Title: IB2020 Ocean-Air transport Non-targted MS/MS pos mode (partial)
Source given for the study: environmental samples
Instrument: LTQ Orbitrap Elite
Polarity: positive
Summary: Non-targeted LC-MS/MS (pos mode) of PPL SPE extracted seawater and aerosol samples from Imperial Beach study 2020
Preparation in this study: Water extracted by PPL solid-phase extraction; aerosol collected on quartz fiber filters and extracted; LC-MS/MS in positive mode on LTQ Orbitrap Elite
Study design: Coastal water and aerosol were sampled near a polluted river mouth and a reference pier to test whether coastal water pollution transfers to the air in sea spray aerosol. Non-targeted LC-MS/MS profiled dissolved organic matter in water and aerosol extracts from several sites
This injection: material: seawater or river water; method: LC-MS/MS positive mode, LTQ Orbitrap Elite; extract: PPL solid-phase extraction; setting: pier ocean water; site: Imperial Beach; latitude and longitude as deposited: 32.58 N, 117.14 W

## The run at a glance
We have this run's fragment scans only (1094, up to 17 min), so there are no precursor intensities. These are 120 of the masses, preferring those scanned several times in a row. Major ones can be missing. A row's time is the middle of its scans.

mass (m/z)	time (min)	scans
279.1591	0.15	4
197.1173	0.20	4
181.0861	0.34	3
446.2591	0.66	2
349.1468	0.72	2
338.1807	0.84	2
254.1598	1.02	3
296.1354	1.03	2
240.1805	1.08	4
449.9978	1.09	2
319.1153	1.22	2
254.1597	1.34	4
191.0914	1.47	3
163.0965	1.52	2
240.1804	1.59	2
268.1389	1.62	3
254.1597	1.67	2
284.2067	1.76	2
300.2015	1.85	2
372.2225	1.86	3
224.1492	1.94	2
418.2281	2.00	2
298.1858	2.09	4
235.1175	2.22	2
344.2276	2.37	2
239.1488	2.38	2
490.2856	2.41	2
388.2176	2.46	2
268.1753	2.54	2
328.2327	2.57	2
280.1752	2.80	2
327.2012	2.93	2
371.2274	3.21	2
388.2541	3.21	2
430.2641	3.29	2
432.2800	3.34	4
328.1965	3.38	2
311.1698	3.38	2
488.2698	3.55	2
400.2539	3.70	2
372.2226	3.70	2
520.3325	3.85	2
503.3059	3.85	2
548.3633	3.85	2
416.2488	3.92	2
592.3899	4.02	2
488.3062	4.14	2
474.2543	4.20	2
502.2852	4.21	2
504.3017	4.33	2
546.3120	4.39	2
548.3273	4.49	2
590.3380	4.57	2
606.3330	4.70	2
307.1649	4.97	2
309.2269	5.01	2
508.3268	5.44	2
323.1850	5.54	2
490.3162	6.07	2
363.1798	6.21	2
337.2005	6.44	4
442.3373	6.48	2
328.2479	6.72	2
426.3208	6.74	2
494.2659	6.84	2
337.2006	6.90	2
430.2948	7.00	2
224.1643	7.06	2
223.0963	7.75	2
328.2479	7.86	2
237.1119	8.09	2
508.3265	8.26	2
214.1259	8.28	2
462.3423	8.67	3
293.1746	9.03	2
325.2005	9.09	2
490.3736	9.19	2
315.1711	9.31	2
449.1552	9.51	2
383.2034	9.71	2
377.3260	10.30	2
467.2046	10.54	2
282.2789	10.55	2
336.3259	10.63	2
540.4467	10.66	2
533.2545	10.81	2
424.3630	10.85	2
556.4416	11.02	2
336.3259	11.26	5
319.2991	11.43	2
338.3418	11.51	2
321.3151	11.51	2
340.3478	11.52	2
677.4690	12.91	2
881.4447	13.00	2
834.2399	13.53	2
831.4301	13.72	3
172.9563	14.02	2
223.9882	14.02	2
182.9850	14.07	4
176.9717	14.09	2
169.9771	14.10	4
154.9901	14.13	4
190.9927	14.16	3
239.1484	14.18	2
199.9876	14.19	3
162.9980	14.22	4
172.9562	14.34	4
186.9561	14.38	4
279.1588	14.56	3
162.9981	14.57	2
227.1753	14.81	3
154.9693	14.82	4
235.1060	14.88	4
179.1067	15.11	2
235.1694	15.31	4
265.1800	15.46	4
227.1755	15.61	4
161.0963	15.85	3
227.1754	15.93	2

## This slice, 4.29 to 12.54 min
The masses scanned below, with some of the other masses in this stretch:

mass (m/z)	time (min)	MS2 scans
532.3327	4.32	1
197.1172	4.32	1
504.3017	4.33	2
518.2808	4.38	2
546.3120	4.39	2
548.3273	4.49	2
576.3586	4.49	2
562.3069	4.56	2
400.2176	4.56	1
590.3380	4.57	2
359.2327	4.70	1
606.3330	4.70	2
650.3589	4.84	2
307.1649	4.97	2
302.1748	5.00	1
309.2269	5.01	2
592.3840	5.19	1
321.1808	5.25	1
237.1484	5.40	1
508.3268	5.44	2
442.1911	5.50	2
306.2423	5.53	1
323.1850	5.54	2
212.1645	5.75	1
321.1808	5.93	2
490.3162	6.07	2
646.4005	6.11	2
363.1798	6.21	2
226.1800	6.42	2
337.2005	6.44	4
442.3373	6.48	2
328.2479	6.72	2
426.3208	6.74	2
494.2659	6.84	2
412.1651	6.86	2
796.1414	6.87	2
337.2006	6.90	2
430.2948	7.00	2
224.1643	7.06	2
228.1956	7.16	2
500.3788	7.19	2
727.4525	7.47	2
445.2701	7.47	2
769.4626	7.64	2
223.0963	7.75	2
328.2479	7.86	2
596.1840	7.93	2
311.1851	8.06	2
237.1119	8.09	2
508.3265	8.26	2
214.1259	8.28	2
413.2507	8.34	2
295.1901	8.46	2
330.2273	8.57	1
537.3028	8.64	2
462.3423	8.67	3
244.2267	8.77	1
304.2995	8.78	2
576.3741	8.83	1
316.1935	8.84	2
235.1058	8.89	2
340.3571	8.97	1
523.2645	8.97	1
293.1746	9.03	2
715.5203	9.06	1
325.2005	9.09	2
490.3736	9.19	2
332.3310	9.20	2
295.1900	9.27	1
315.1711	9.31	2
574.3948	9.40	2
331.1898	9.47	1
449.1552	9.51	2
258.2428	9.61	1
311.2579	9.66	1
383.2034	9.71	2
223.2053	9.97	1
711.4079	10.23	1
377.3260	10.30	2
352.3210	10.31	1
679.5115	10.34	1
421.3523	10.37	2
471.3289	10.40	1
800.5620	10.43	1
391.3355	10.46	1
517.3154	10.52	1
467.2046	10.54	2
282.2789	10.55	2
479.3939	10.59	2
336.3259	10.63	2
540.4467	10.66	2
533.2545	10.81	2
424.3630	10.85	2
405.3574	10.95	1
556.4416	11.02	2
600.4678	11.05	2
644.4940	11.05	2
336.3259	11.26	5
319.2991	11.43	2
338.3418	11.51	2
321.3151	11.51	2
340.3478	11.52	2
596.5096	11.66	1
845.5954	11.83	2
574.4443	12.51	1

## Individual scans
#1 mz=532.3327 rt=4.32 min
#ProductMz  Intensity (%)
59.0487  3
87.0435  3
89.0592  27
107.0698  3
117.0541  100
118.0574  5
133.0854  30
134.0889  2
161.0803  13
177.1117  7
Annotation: Likely formula C23H46O12 ([M+NH4]+, ion C23H50NO12+). (p = 0.99).
Peaks: 177.1117 C8H17O4+; 161.0803 C7H13O4+; 133.0854 C6H13O3+; 117.0541 C5H9O3+; 89.0592 C4H9O2+

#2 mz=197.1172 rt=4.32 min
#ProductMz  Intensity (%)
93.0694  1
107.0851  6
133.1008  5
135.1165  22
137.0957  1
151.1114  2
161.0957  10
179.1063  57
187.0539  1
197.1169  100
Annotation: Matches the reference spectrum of Loliolide. Formula C11H16O3, ion [M+H]+, structure CC1(C)CC(O)CC2(C)OC(=O)C=C12.
Peaks: 197.1169 C11H17O3+ precursor; 179.1063 C11H15O2+ loss of H2O; 161.0957 C11H13O+ loss of 2 H2O; 151.1114 C10H15O+ loss of CH2O2; 137.0957 C9H13O+ loss of C2H4O2; 135.1165 C10H15+ loss of CH2O3; 133.1008 C10H13+ loss of CH2O2 + H2O; 107.0851 C8H11+ loss of C3H6O3; 93.0694 C7H9+

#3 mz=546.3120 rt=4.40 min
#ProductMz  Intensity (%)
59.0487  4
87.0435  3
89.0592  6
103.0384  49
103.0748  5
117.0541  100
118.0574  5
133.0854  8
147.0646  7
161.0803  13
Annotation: Likely formula C23H44O13 ([M+NH4]+, ion C23H48NO13+). (p = 0.99).
Chance of each structure for C23H44O13 [M+NH4]+: CCOC(=O)COCCOCCOCCOCCOCCOCCOCCOCCOCC(=O)OC (in silico): 13%; COC(=O)CCOCCOCCOCCOCCOCCOCCOCCOCCOCC(=O)OC: 8%; COC(=O)COCCOCCOCCOCCOCCOCCOCCOCCOCCOC(C)=O: 6%; CCOC(=O)CCOCCOCCOCCOCCOCCOCCOCCOCCOCC(=O)O: 4%; COC(=O)CCOCCOCCOCCOCCOCCOCCOCCOCCOCCC(=O)O: 3%; something else: 66%
Peaks: 161.0803 C7H13O4+; 147.0646 C6H11O4+; 133.0854 C6H13O3+; 117.0541 C5H9O3+; 103.0748 C5H11O2+; 103.0384 C4H7O3+; 89.0592 C4H9O2+

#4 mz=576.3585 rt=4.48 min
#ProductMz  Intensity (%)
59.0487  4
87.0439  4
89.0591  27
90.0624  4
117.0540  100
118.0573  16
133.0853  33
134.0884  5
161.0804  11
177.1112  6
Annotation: Likely formula C25H50O13 ([M+NH4]+, ion C25H54NO13+). (p = 0.99). Class: Carboxylic acids and derivatives.
Chance of each structure for C25H50O13 [M+NH4]+: CCOCCOCCOCCOCCOCCOCCOCCOCCOCCOCCOCC(=O)OC: 29%; CCOC(=O)CCOCCOCCOCCOCCOCCOCCOCCOCCOCCOCCO: 6%; something else: 65%
Peaks: 177.1112 C8H17O4+; 161.0804 C7H13O4+; 133.0853 C6H13O3+; 117.0540 C5H9O3+; 89.0591 C4H9O2+; 59.0487 C3H7O+

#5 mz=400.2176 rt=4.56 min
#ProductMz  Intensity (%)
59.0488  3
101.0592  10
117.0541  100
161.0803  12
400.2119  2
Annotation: Likely formula C16H30O10 ([M+NH4]+, ion C16H34NO10+). (p = 0.98). Class: Carboxylic acids and derivatives.
Chance of each structure for C16H30O10 [M+NH4]+: COC(=O)COCCOCCOCCOCCOCCOCC(=O)OC: 47%; O=C(O)CCOCCOCCOCCOCCOCCOCCC(=O)O: 4%; something else: 49%
Peaks: 400.2119 C16H34NO10+ precursor; 161.0803 C7H13O4+; 117.0541 C5H9O3+; 101.0592 C5H9O2+

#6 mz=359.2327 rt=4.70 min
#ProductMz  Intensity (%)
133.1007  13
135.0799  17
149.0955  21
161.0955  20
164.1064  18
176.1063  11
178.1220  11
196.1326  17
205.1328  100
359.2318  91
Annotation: The ion is C21H31N2O3+. (p = 0.93).
Peaks: 359.2318 C21H31N2O3+ precursor; 205.1328 C12H17N2O+; 196.1326 C11H18NO2+; 178.1220 C11H16NO+; 176.1063 C11H14NO+; 164.1064 C10H14NO+; 161.0955 C11H13O+; 149.0955 C10H13O+; 135.0799 C9H11O+; 133.1007 C10H13+

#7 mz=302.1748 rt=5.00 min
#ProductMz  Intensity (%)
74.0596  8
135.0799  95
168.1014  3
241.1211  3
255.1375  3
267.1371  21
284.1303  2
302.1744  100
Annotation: The ion is C18H24NO3+. (p = 1.00).
Peaks: 302.1744 C18H24NO3+ precursor; 267.1371 C18H19O2+ loss of H2O + NH3; 135.0799 C9H11O+; 74.0596 C3H8NO+

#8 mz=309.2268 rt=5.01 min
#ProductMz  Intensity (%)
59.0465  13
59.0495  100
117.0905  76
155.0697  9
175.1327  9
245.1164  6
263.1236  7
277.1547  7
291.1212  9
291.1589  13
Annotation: Likely formula C15H32O6 ([M+H]+, ion C15H33O6+). (p = 0.94).
Peaks: 175.1327 C9H19O3+; 155.0697 C8H11O3+; 117.0905 C6H13O2+; 59.0495 C3H7O+

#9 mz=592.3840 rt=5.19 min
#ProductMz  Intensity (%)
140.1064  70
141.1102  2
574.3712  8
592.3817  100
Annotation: The ion is C33H54NO8+. (p = 0.91).
Peaks: 592.3817 C33H54NO8+ precursor; 574.3712 C33H52NO7+ loss of H2O; 140.1064 C8H14NO+

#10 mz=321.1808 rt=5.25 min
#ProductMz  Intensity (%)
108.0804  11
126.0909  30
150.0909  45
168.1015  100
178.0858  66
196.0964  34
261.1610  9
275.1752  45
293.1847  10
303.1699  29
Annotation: The ion is C17H25N2O4+. (p = 0.97).
Peaks: 293.1847 C16H25N2O3+ loss of CO; 196.0964 C10H14NO3+; 178.0858 C10H12NO2+; 168.1015 C9H14NO2+; 150.0909 C9H12NO+; 126.0909 C7H12NO+; 108.0804 C7H10N+

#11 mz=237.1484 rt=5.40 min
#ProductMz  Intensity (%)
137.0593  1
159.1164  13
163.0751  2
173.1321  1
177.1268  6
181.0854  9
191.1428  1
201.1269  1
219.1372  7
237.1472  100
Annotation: The ion is C14H21O3+. (p = 1.00).
Peaks: 237.1472 C14H21O3+ precursor; 219.1372 C14H19O2+ loss of H2O; 201.1269 C14H17O+ loss of 2 H2O; 191.1428 C13H19O+ loss of CH2O2; 181.0854 C10H13O3+ loss of C4H8; 177.1268 C12H17O+ loss of C2H4O2; 173.1321 C13H17+ loss of CH2O2 + H2O; 163.0751 C10H11O2+ loss of C4H10O; 159.1164 C12H15+ loss of C2H6O3; 137.0593 C8H9O2+

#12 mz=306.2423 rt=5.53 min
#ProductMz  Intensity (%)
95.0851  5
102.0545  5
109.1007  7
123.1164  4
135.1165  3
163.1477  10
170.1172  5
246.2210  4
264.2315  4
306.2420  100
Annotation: The ion is C19H32NO2+. (p = 0.99).
Peaks: 306.2420 C19H32NO2+ precursor; 264.2315 C17H30NO+ loss of C2H2O; 246.2210 C17H28N+ loss of C2H4O2; 170.1172 C9H16NO2+; 163.1477 C12H19+; 135.1165 C10H15+; 123.1164 C9H15+; 109.1007 C8H13+; 102.0545 C4H8NO2+; 95.0851 C7H11+

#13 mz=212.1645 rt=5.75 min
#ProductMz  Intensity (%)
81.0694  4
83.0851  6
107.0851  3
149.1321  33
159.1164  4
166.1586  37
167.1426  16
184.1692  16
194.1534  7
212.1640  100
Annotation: The ion is C12H22NO2+. (p = 1.00).
Peaks: 212.1640 C12H22NO2+ precursor; 194.1534 C12H20NO+ loss of H2O; 184.1692 C11H22NO+ loss of CO; 167.1426 C11H19O+ loss of CH3NO; 166.1586 C11H20N+ loss of CH2O2; 159.1164 C12H15+ loss of 2 H2O + NH3; 149.1321 C11H17+ loss of CH5NO2; 107.0851 C8H11+; 83.0851 C6H11+; 81.0694 C6H9+

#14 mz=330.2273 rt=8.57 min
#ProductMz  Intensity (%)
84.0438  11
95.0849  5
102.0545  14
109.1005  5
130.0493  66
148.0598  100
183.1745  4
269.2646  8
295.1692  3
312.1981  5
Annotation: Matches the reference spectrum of glutamate dodecanoic acid. Formula C17H31NO5, ion [M+H]+, structure CCCCCCCCCCCC(=O)NC(CCC(=O)O)C(=O)O. Chain, branch and double-bond positions are not determined.
Peaks: 183.1745 C12H23O+; 148.0598 C5H10NO4+; 130.0493 C5H8NO3+; 109.1005 C8H13+; 102.0545 C4H8NO2+; 95.0849 C7H11+; 84.0438 C4H6NO+

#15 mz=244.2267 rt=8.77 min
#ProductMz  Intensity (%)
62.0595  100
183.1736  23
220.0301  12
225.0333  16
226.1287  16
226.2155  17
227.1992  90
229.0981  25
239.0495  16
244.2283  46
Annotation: Level 3: NAE 12:0 | C14H29NO2 | [M+H]+.
Peaks: 244.2283 C14H30NO2+ precursor; 227.1992 C14H27O2+ loss of NH3; 226.2155 C14H28NO+ loss of H2O; 183.1736 C12H23O+ loss of C2H7NO; 62.0595 C2H8NO+

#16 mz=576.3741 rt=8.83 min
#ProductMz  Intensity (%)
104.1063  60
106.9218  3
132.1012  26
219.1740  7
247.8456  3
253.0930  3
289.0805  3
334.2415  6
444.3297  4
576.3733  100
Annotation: The ion is C29H54NO10+. This ion alone may not settle the call. (p = 0.93).
Peaks: 576.3733 C29H54NO10+ precursor; 444.3297 C24H46NO6+; 219.1740 C15H23O+

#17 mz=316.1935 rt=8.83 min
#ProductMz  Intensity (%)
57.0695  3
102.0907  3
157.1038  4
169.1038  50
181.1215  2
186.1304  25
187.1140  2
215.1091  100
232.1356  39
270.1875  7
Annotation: Likely formula C16H29NO3S ([M+H]+, ion C16H30NO3S+). (p = 0.93).
Peaks: 270.1875 C15H28NOS+ loss of CH2O2; 232.1356 C11H22NO2S+ loss of C5H8O; 215.1091 C11H19O2S+; 186.1304 C10H20NS+; 169.1038 C10H17S+

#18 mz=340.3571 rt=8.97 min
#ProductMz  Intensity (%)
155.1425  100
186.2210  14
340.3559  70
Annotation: The ion is C22H46NO+. (p = 1.00).
Peaks: 340.3559 C22H46NO+ precursor; 186.2210 C12H28N+; 155.1425 C10H19O+

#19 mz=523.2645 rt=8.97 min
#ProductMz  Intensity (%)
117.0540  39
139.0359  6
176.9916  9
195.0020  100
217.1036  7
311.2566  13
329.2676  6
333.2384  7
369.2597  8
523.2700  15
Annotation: Likely formula C22H45O10P ([M+Na]+, ion C22H45NaO10P+). (p = 0.98).
Peaks: 369.2597 C19H38NaO5+; 329.2676 C19H37O4+; 311.2566 C19H35O3+; 217.1036 C8H18NaO5+; 195.0020 C3H9NaO6P+; 176.9916 C3H7NaO5P+; 139.0359 C5H8NaO3+; 117.0540 C5H9O3+

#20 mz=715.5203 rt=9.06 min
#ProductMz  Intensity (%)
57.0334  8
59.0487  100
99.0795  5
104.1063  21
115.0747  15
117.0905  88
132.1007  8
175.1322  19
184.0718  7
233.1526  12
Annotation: [M+H]+ of C36H74O13: PPG (12), CC(O)COC(C)COC(C)COC(C)COC(C)COC(C)COC(C)COC(C)COC(C)COC(C)COC(C)COC(C)CO. (p = 0.92).
Chance of each structure for C36H74O13 [M+H]+: PPG (12), CC(O)COC(C)COC(C)COC(C)COC(C)COC(C)COC(C)COC(C)COC(C)COC(C)COC(C)COC(C)CO: 92%; something else: 8%
Peaks: 233.1526 C15H21O2+; 175.1322 C9H19O3+; 117.0905 C6H13O2+; 115.0747 C6H11O2+; 99.0795 C6H11O+; 59.0487 C3H7O+; 57.0334 C3H5O+

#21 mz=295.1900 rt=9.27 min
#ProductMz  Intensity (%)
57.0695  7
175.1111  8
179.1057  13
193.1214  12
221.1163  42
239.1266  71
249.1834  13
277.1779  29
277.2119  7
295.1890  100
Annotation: Likely formula C17H26O4 ([M+H]+, ion C17H27O4+). (p = 0.81).
Chance of each structure for C17H26O4 [M+H]+: CC(C)COC(=O)C1C2CC3C1OC(=O)C3(C)C2C(C)C: 5%; CC(C)COC(=O)C1C2CC3C(C(=O)OC31C)C2C(C)C: 4%; CC(C)CC12CCC3C(C)CCC4CC(=O)OC(O1)C43O2: 4%; something else: 87%
Peaks: 295.1890 C17H27O4+ precursor; 277.1779 C17H25O3+ loss of H2O; 249.1834 C16H25O2+ loss of CH2O2; 239.1266 C13H19O4+ loss of C4H8; 221.1163 C13H17O3+ loss of C4H10O; 193.1214 C12H17O2+; 179.1057 C11H15O2+; 175.1111 C12H15O+; 57.0695 C4H9+

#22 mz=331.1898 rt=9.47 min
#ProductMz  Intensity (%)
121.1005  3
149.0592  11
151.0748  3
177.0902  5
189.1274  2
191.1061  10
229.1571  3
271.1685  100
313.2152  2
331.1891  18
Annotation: Likely formula C20H26O4 ([M+H]+, ion C20H27O4+). (p = 0.83).
Peaks: 331.1891 C20H27O4+ precursor; 271.1685 C18H23O2+ loss of C2H4O2; 191.1061 C12H15O2+; 177.0902 C11H13O2+; 149.0592 C9H9O2+

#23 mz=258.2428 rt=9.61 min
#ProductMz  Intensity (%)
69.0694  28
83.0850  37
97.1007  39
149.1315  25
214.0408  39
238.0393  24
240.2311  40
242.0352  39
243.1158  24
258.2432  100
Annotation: The ion is C15H32NO2+. (p = 0.97).
Peaks: 258.2432 C15H32NO2+ precursor; 240.2311 C15H30NO+ loss of H2O; 97.1007 C7H13+; 83.0850 C6H11+; 69.0694 C5H9+

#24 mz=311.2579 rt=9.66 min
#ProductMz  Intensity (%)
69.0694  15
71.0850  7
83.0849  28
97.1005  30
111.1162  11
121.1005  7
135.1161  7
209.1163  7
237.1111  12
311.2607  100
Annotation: C19H36O4, seen as [M+H-H2O]+: MG 16:1.
Peaks: 135.1161 C10H15+; 121.1005 C9H13+; 111.1162 C8H15+; 97.1005 C7H13+; 83.0849 C6H11+; 71.0850 C5H11+; 69.0694 C5H9+

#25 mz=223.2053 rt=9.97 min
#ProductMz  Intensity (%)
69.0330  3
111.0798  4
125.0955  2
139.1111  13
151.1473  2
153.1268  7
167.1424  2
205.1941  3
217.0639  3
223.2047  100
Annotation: Likely formula C15H26O ([M+H]+, ion C15H27O+). (p = 0.98).
Peaks: 223.2047 C15H27O+ precursor; 205.1941 C15H25+ loss of H2O; 167.1424 C11H19O+ loss of C4H8; 153.1268 C10H17O+ loss of C5H10; 151.1473 C11H19+ loss of C4H8O; 139.1111 C9H15O+ loss of C6H12; 125.0955 C8H13O+ loss of C7H14; 111.0798 C7H11O+; 69.0330 C4H5O+

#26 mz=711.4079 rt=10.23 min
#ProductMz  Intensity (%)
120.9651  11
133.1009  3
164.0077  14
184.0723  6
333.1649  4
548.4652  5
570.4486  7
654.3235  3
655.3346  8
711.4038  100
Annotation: Small ions: 133.1009 C10H13+.

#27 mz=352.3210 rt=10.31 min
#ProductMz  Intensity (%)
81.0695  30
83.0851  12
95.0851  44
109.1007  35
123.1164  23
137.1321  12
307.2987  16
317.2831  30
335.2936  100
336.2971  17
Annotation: The ion is C22H42NO2+. (p = 0.99).
Peaks: 335.2936 C22H39O2+ loss of NH3; 317.2831 C22H37O+ loss of H2O + NH3; 307.2987 C21H39O+ loss of CH3NO; 137.1321 C10H17+; 123.1164 C9H15+; 109.1007 C8H13+; 95.0851 C7H11+; 83.0851 C6H11+; 81.0695 C6H9+

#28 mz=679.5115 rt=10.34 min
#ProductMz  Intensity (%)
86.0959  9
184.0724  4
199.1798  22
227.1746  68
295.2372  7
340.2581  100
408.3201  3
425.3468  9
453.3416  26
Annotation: The ion is C36H67N6O6+. (p = 0.99).
Peaks: 453.3416 C24H45N4O4+; 425.3468 C23H45N4O3+; 340.2581 C18H34N3O3+; 295.2372 C17H31N2O2+; 227.1746 C12H23N2O2+; 199.1798 C11H23N2O+; 86.0959 C5H12N+

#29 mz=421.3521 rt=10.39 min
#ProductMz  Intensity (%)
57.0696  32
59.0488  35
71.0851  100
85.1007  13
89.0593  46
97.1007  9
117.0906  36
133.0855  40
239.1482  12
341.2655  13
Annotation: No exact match. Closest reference: Laureth-5, CCCCCCCCCCCCOCCOCCOCCOCCOCCO ([M+H]+ 407.3367), shifted by +14.0157 (+CH2). Ion C23H49O6+, neutral C23H48O6. The scaffold is a hypothesis.
Peaks: 239.1482 C10H23O6+; 117.0906 C6H13O2+; 97.1007 C7H13+; 85.1007 C6H13+; 71.0851 C5H11+; 59.0488 C3H7O+; 57.0696 C4H9+

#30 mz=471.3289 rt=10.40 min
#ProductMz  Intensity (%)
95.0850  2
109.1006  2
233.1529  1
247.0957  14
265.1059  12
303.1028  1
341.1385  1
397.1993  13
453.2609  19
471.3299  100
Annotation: Small ions: 109.1006 C8H13+, 95.0850 C7H11+.

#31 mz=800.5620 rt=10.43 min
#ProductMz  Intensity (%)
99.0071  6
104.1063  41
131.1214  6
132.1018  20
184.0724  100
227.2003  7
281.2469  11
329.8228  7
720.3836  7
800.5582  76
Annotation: Small ions: 104.1063 C5H14NO+, 99.0071 C4H3O3+. Possible markers: 104.1063 (choline).

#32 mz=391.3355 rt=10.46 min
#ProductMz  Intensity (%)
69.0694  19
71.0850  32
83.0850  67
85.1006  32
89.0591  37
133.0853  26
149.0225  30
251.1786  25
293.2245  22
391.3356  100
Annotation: The ion is C29H43+. (p = 0.99). Class: Steroids and steroid derivatives.
Chance of each structure for C29H46O2 [M+H-2H2O]+: CCC(C=CC(C)C1CC=C2C3=C(CCC21C)C1(C)CCC(O)CC1(O)CC3)C(C)C: 10%; something else: 90%
Peaks: 391.3356 C29H43+ precursor; 293.2245 C22H29+ loss of C7H14; 251.1786 C19H23+; 85.1006 C6H13+; 83.0850 C6H11+; 71.0850 C5H11+; 69.0694 C5H9+

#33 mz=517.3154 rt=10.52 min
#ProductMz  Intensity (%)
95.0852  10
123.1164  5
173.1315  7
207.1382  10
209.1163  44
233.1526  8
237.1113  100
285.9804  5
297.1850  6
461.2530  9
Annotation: The ion is C30H45O7+. (p = 0.99).
Peaks: 237.1113 C13H17O4+; 233.1526 C15H21O2+; 209.1163 C12H17O3+; 173.1315 C13H17+; 123.1164 C9H15+; 95.0852 C7H11+

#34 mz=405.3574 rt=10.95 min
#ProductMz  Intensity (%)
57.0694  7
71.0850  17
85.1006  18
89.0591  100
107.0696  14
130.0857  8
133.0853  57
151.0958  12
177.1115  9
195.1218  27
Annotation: Likely formula C23H48O5 ([M+H]+, ion C23H49O5+). (p = 0.99).
Peaks: 195.1218 C8H19O5+; 151.0958 C6H15O4+; 107.0696 C4H11O3+; 85.1006 C6H13+; 71.0850 C5H11+; 57.0694 C4H9+

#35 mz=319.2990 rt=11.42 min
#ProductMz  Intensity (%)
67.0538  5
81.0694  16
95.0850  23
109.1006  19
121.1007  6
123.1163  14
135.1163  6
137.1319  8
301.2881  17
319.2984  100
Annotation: The ion is C22H39O+. (p = 1.00).
Peaks: 319.2984 C22H39O+ precursor; 301.2881 C22H37+ loss of H2O; 137.1319 C10H17+; 135.1163 C10H15+; 123.1163 C9H15+; 121.1007 C9H13+; 109.1006 C8H13+; 95.0850 C7H11+; 81.0694 C6H9+; 67.0538 C5H7+

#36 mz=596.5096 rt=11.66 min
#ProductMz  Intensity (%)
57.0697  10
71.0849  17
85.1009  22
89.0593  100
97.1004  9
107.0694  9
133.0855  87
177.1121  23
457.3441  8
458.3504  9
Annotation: Likely formula C32H66O8 ([M+NH4]+, ion C32H70NO8+). (p = 0.94).
Chance of each structure for C32H66O8 [M+NH4]+: CCCCCCCCCCCCCCCCCCOCCOCCOCCOCCOCCOCCOCCO: 51%; something else: 49%
Peaks: 107.0694 C4H11O3+; 97.1004 C7H13+; 85.1009 C6H13+; 71.0849 C5H11+; 57.0697 C4H9+

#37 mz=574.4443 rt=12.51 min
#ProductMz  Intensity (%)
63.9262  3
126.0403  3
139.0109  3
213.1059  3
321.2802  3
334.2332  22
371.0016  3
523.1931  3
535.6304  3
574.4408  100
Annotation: The ion is C33H61NNaO5+. This scan alone may not settle the call.

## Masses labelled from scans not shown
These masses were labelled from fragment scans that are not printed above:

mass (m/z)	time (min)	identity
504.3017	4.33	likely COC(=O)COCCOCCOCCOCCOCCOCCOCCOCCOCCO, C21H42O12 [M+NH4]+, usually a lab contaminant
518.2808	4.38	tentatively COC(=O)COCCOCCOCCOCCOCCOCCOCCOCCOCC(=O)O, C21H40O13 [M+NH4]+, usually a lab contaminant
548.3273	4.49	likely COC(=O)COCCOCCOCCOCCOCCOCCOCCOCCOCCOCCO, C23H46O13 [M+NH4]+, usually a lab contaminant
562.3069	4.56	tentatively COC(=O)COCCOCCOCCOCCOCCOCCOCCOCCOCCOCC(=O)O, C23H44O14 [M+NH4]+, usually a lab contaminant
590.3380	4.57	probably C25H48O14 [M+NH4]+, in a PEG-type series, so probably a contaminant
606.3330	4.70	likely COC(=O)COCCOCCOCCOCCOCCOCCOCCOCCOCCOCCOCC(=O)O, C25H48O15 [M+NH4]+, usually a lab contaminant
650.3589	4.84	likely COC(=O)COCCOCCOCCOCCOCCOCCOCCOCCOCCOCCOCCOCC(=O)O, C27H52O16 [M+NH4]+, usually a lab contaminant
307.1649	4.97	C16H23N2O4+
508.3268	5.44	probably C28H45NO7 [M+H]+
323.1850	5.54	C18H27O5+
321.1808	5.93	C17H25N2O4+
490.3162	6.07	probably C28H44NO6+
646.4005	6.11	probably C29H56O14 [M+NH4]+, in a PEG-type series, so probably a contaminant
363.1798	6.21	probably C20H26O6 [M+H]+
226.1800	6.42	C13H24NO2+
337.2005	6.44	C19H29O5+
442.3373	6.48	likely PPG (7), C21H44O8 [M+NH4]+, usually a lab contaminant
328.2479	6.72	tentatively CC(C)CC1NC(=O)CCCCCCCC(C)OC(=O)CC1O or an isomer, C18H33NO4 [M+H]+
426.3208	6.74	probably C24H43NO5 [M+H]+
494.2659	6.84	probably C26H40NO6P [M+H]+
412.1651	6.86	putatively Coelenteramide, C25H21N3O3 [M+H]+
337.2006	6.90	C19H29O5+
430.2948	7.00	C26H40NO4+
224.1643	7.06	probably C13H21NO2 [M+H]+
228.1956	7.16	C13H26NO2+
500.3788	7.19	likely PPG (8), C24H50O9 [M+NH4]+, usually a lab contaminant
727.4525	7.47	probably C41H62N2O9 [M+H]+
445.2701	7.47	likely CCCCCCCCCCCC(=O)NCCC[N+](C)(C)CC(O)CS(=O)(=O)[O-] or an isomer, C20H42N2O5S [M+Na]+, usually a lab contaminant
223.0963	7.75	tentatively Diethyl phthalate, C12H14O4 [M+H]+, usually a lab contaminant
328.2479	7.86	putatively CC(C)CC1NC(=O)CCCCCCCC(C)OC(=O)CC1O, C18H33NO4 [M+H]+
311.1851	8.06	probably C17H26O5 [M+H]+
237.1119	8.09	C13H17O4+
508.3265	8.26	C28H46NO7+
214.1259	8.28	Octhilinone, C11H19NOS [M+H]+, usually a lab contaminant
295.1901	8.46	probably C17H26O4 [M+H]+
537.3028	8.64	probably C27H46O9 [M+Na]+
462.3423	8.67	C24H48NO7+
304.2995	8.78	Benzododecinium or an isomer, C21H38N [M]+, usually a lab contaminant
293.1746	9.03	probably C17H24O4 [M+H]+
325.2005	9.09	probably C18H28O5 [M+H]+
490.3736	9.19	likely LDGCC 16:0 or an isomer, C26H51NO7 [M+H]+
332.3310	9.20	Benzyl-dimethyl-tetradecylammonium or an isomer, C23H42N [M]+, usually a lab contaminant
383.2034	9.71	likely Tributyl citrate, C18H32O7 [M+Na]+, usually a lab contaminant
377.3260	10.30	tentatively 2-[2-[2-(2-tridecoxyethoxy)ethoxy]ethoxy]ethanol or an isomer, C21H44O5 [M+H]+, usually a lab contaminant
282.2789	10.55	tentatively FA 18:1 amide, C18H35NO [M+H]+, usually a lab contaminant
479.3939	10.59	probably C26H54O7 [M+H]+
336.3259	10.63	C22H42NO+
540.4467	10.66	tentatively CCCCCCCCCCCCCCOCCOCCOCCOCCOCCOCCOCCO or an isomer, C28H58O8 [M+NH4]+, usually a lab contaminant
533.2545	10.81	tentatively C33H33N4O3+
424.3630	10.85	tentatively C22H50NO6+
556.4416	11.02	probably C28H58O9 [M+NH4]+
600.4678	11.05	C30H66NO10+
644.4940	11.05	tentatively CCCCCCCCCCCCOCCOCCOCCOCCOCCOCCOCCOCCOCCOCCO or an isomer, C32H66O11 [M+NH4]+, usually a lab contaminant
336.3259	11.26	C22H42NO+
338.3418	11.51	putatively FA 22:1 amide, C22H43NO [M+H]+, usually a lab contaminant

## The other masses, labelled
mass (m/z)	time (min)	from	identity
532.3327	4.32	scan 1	probably C23H46O12 [M+NH4]+, in a PEG-type series, so probably a contaminant
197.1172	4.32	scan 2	putatively Loliolide, C11H16O3 [M+H]+
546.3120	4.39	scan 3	probably C23H44O13 [M+NH4]+, in a PEG-type series, so probably a contaminant
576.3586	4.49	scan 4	probably C25H50O13 [M+NH4]+, in a PEG-type series, so probably a contaminant
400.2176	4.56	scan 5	probably C16H30O10 [M+NH4]+
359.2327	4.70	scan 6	C21H31N2O3+
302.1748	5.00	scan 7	C18H24NO3+
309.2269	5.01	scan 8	probably C15H32O6 [M+H]+
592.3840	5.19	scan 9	C33H54NO8+
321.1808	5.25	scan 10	C17H25N2O4+
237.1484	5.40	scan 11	C14H21O3+
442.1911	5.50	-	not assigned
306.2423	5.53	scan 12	C19H32NO2+
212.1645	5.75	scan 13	C12H22NO2+
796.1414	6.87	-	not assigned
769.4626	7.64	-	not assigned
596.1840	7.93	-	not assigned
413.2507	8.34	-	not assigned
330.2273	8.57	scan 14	putatively glutamate dodecanoic acid or an isomer, C17H31NO5 [M+H]+
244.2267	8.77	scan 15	NAE 12:0, C14H29NO2 [M+H]+
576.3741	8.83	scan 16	probably C29H54NO10+
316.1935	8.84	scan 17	probably C16H29NO3S [M+H]+
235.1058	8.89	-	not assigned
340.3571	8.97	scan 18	C22H46NO+
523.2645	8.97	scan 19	probably C22H45O10P [M+Na]+
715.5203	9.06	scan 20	PPG (12), C36H74O13 [M+H]+, usually a lab contaminant
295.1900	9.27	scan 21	probably C17H26O4 [M+H]+
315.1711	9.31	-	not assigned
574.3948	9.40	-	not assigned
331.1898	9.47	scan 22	probably C20H26O4 [M+H]+
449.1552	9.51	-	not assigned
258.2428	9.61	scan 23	C15H32NO2+
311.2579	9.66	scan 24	putatively MG 16:1, C19H36O4 [M+H-H2O]+
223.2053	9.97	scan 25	probably C15H26O [M+H]+
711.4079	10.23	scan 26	not assigned
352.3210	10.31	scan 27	C22H42NO2+
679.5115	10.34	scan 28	C36H67N6O6+
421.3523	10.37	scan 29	probably C23H48O6 [M+H]+
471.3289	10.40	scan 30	not assigned
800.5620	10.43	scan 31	not assigned
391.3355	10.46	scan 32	C29H43+
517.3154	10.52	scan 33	C30H45O7+
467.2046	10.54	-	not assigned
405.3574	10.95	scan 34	probably C23H48O5 [M+H]+
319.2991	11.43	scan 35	C22H39O+
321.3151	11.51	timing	probably [M+H-NH3]+ of the molecule that gives 338.3418 (putatively FA 22:1 amide), usually a lab contaminant
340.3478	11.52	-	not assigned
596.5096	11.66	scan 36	probably C32H66O8 [M+NH4]+
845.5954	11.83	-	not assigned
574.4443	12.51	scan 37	probably C33H61NNaO5+

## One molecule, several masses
- At 11.51 min, 2 masses probably come from one molecule, putatively FA 22:1 amide (C22H43NO), usually a lab contaminant: 338.3418 [M+H]+ and 321.3151 [M+H-NH3]+.